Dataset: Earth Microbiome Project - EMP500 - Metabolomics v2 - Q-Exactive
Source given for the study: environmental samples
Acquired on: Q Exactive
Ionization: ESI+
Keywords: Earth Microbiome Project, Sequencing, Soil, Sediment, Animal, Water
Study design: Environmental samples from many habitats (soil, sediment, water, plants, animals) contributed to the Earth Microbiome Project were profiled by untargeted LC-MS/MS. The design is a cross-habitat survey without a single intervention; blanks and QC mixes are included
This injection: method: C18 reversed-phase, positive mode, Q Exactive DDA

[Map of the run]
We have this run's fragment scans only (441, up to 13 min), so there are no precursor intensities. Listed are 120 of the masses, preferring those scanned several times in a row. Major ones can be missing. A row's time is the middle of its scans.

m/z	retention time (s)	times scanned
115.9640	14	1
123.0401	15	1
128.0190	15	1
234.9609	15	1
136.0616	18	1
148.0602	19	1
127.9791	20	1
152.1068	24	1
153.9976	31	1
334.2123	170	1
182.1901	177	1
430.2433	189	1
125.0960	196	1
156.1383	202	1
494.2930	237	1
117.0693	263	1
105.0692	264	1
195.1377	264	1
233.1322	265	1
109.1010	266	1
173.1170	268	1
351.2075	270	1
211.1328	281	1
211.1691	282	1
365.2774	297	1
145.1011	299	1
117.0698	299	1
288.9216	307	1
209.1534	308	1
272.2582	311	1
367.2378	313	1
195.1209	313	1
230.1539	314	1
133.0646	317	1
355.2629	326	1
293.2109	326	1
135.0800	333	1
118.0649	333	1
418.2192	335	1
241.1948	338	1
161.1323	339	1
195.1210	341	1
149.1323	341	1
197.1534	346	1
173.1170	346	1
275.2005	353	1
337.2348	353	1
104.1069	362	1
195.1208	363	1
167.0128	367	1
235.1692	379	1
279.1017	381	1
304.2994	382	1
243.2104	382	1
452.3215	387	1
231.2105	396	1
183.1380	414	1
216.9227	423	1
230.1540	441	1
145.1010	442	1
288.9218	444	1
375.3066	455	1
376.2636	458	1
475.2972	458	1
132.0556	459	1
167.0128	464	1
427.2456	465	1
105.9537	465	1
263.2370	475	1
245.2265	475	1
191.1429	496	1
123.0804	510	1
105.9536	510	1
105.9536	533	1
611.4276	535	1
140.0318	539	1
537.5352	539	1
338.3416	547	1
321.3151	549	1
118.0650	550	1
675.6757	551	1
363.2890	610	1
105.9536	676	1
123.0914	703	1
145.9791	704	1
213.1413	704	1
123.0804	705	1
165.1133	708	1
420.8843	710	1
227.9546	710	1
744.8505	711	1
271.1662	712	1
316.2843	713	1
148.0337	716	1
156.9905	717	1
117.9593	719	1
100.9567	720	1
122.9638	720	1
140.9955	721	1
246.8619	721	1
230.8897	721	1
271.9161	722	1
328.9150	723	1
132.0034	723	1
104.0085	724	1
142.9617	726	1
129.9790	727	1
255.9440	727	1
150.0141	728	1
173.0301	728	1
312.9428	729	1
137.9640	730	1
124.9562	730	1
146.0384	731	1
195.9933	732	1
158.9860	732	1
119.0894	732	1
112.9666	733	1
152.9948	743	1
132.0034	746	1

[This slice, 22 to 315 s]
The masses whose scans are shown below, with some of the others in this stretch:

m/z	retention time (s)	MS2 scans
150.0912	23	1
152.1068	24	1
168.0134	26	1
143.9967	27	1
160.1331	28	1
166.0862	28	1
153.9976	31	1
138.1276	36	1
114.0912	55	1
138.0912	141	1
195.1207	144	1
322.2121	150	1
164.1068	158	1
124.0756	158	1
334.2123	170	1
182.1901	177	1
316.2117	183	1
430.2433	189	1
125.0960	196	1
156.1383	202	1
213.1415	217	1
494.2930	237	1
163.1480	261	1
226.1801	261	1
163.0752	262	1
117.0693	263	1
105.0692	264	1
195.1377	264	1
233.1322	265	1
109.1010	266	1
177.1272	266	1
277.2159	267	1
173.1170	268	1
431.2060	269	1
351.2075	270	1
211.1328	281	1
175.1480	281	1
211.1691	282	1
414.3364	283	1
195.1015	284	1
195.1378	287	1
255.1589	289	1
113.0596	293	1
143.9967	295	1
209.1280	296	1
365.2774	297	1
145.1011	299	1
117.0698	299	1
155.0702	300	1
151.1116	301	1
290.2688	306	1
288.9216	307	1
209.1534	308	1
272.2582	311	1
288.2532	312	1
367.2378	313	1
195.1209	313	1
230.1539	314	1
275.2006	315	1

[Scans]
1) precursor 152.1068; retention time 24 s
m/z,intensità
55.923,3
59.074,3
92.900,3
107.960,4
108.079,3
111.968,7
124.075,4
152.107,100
Best ion formula, uncertain: C9H14NO+.

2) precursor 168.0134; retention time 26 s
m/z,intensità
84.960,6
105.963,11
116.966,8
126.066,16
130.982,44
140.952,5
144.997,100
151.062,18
No confident match or formula.

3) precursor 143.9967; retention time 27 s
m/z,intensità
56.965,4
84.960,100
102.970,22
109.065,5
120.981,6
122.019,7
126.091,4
Likely inorganic or metal-containing ion.

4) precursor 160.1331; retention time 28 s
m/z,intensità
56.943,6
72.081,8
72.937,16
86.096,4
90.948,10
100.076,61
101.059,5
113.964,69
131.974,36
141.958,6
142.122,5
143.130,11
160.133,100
Composition C8H18NO2+; not identified further. A better scan would help confirm this.

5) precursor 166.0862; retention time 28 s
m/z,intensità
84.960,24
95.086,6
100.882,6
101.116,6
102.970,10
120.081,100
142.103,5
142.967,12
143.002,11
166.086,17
Ion C9H12NO2+, likely [M+H]+ of C9H11NO2; structure open. A better scan would help confirm this.
Peak formulas, by exact mass: 95.086 C7H11+; 120.081 C8H10N+; 166.086 precursor
Possible structures for C9H11NO2 [M+H]+ (probability): Phenylalanine, NC(Cc1ccccc1)C(=O)O: 19%; not listed: 81%

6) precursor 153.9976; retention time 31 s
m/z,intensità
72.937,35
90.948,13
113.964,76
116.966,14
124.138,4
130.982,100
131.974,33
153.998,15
Likely inorganic or metal-containing ion.

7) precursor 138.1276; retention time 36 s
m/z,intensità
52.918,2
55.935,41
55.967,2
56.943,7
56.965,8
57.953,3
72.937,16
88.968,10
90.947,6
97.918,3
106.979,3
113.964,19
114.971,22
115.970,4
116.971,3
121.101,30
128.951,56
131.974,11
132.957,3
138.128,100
Composition C9H16N+; not identified further. A better scan would help confirm this. Some main peaks are unassigned, so the spectrum may be mixed.

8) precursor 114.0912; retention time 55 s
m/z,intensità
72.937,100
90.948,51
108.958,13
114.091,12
Best ion formula, uncertain: C6H12NO+. Some main peaks are unassigned, so the spectrum may be mixed.

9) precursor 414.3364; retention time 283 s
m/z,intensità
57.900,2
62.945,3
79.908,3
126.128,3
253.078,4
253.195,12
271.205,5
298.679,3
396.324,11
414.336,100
Ion C27H44NO2+, likely [M+H]+ of C27H43NO2; structure open.

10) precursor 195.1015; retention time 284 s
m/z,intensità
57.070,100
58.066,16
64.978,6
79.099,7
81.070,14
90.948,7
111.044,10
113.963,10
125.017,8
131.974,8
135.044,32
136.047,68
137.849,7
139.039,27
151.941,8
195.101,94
Best ion formula, uncertain: C11H15O3+.
Peak formulas, by exact mass: 57.070 C4H9+; 81.070 C6H9+; 111.044 C6H7O2+; 135.044 C8H7O2+; 139.039 C7H7O3+; 195.101 precursor

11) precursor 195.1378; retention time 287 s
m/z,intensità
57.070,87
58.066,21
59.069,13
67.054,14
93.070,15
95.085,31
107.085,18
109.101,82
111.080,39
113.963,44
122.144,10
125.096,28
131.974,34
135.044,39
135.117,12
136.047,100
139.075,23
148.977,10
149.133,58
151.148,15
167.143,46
Composition C12H19O2+; not identified further.
Peak formulas, by exact mass: 57.070 C4H9+; 67.054 C5H7+; 93.070 C7H9+; 95.085 C7H11+; 107.085 C8H11+; 109.101 C8H13+; 111.080 C7H11O+; 125.096 C8H13O+; 135.117 C10H15+; 139.075 C8H11O2+; 149.133 C11H17+; 151.148 C11H19+; 167.143 C11H19O+

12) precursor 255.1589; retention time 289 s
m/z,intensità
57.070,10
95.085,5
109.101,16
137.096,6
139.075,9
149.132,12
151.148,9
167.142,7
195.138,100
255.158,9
Ion C14H23O4+, likely [M+H]+ of C14H22O4; structure open.
Peak formulas, by exact mass: 57.070 C4H9+; 95.085 C7H11+; 109.101 C8H13+; 137.096 C9H13O+; 139.075 C8H11O2+; 149.132 C11H17+; 151.148 C11H19+; 167.142 C11H19O+; 195.138 C12H19O2+; 255.158 precursor

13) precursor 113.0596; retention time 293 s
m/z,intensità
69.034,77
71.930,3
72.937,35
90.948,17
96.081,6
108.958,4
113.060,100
Likely (Hydroxyethyl)methacrylate, C=C(C)C(=O)OCCO (C6H10O3, [M+H-H2O]+).
Peak formulas, by exact mass: 69.034 C4H5O+; 113.060 precursor
Possible structures for C6H10O3 [M+H-H2O]+ (probability): (Hydroxyethyl)methacrylate, C=C(C)C(=O)OCCO: 70%; not listed: 30%

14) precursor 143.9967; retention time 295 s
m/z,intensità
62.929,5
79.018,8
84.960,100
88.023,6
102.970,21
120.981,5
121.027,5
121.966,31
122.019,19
Likely inorganic or metal-containing ion.

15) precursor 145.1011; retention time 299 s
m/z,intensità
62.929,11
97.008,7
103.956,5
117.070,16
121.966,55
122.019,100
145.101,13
Composition C11H13+; not identified further. A better scan would help confirm this. Some main peaks are unassigned, so the spectrum may be mixed.

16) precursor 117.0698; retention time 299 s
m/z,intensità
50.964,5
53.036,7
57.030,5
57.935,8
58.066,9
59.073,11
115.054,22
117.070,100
Best ion formula, uncertain: C9H9+.

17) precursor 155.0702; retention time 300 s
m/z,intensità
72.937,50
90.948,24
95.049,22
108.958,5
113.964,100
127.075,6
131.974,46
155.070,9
Composition C8H11O3+; not identified further. Some main peaks are unassigned, so the spectrum may be mixed.

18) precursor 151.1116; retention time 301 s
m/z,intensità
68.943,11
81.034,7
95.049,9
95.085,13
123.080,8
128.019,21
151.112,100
Ion C10H15O+, likely [M+H]+ of C10H14O; structure open.
Peak formulas, by exact mass: 81.034 C5H5O+; 95.049 C6H7O+; 95.085 C7H11+; 123.080 C8H11O+; 151.112 precursor
Possible structures for C10H14O [M+H]+ (probability): 9-oxatetracyclo[5.4.0.03,10.04,8]undecane, C1C2CC3C1OC1C2CCC31: 8%; 7-oxatetracyclo[6.3.0.02,6.03,10]undecane, C1C2CC3C1OC1CCC2C13: 5%; Perillene, CC(C)=CCCc1ccoc1: 4%; not listed: 83%

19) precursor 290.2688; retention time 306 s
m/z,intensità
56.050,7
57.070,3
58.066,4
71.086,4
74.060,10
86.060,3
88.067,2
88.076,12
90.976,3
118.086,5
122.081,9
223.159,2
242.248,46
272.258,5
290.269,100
Tentatively N,N-bis(2-hydroxyethyl)dodecan-1-amine oxide, CCCCCCCCCCCC[N+]([O-])(CCO)CCO or a related isomer (C16H35NO3, [M+H]+).
Peak formulas, by exact mass: 56.050 C3H6N+; 57.070 C4H9+; 58.066 C3H8N+; 71.086 C5H11+; 74.060 C3H8NO+; 86.060 C4H8NO+; 88.076 C4H10NO+; 118.086 C5H12NO2+; 122.081 C4H12NO3+; 242.248 C15H32NO+; 272.258 C16H34NO2+; 290.269 precursor
Possible structures for C16H35NO3 [M+H]+ (probability): N,N-bis(2-hydroxyethyl)dodecan-1-amine oxide, CCCCCCCCCCCC[N+]([O-])(CCO)CCO: 47%; not listed: 53%

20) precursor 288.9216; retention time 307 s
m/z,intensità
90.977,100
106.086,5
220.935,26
Likely inorganic or metal-containing ion.

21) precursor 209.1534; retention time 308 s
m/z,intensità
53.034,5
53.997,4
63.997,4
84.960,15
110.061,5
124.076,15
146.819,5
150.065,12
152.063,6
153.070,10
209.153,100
Composition C13H21O2+; not identified further. A better scan would help confirm this.

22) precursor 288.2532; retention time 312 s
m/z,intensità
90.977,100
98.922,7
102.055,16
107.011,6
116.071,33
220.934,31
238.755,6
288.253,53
Best ion formula, uncertain: C16H34NO3+. Some main peaks are unassigned, so the spectrum may be mixed.

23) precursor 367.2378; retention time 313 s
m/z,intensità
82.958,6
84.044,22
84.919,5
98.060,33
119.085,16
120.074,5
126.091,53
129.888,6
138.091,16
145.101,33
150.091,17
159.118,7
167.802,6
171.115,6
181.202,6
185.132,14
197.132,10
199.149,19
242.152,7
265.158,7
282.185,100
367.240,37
Best ion formula, uncertain: C23H31N2O2+.
Peak formulas, by exact mass: 84.044 C4H6NO+; 98.060 C5H8NO+; 119.085 C9H11+; 126.091 C7H12NO+; 138.091 C8H12NO+; 145.101 C11H13+; 150.091 C9H12NO+; 185.132 C14H17+; 197.132 C15H17+; 199.149 C15H19+; 265.158 C19H21O+; 282.185 C19H24NO+; 367.240 precursor

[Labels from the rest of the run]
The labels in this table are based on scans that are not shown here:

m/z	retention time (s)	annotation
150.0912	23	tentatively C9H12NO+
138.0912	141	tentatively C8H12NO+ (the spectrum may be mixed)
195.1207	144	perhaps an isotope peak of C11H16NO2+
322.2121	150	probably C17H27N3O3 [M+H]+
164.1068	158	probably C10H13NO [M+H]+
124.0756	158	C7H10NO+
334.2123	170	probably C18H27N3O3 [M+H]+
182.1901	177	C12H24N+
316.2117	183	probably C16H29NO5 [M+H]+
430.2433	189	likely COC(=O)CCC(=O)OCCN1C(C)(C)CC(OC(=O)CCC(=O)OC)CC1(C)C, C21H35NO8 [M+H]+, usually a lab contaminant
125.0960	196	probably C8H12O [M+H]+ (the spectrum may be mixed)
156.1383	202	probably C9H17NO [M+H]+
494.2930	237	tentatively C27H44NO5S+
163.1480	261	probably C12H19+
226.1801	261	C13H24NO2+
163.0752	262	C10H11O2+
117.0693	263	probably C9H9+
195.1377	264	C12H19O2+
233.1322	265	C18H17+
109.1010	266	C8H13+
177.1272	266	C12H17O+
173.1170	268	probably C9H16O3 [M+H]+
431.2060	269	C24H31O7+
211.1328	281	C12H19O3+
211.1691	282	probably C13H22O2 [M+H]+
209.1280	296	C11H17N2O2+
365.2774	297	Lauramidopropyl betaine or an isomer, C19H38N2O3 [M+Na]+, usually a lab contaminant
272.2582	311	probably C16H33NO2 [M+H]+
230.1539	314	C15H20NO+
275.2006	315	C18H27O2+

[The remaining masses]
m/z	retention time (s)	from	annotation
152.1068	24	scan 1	tentatively C9H14NO+
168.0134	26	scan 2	unknown
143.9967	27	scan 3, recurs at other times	probably an inorganic or metal-containing ion (perhaps background, or a peak's tail)
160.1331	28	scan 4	probably C8H18NO2+
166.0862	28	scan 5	probably C9H11NO2 [M+H]+
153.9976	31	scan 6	probably an inorganic or metal-containing ion
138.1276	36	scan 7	probably C9H16N+ (the spectrum may be mixed)
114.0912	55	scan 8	tentatively C6H12NO+ (the spectrum may be mixed)
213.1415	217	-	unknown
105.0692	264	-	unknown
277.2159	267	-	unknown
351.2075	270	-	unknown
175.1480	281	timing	probably [M+H-2H2O]+ of the molecule that gives 211.1691 (C13H22O2)
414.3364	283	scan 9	probably C27H43NO2 [M+H]+
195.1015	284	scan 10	tentatively C11H15O3+
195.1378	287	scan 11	C12H19O2+
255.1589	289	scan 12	probably C14H22O4 [M+H]+
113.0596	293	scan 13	likely (Hydroxyethyl)methacrylate, C6H10O3 [M+H-H2O]+, usually a lab contaminant
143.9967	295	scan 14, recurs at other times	probably an inorganic or metal-containing ion (perhaps background, or a peak's tail)
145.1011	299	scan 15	probably C11H13+ (the spectrum may be mixed)
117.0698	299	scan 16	tentatively C9H9+
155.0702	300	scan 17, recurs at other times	probably C8H11O3+ (the spectrum may be mixed) (perhaps background, or a peak's tail)
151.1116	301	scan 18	probably C10H14O [M+H]+
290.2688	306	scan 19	tentatively N,N-bis(2-hydroxyethyl)dodecan-1-amine oxide or an isomer, C16H35NO3 [M+H]+, usually a lab contaminant
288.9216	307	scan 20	probably an inorganic or metal-containing ion
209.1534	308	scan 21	probably C13H21O2+
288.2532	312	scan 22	tentatively C16H34NO3+ (the spectrum may be mixed)
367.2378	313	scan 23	tentatively C23H31N2O2+
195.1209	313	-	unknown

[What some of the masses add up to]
- At 282 s, 2 masses probably come from one molecule, C13H22O2: 211.1691 [M+H]+ and 175.1480 [M+H-2H2O]+.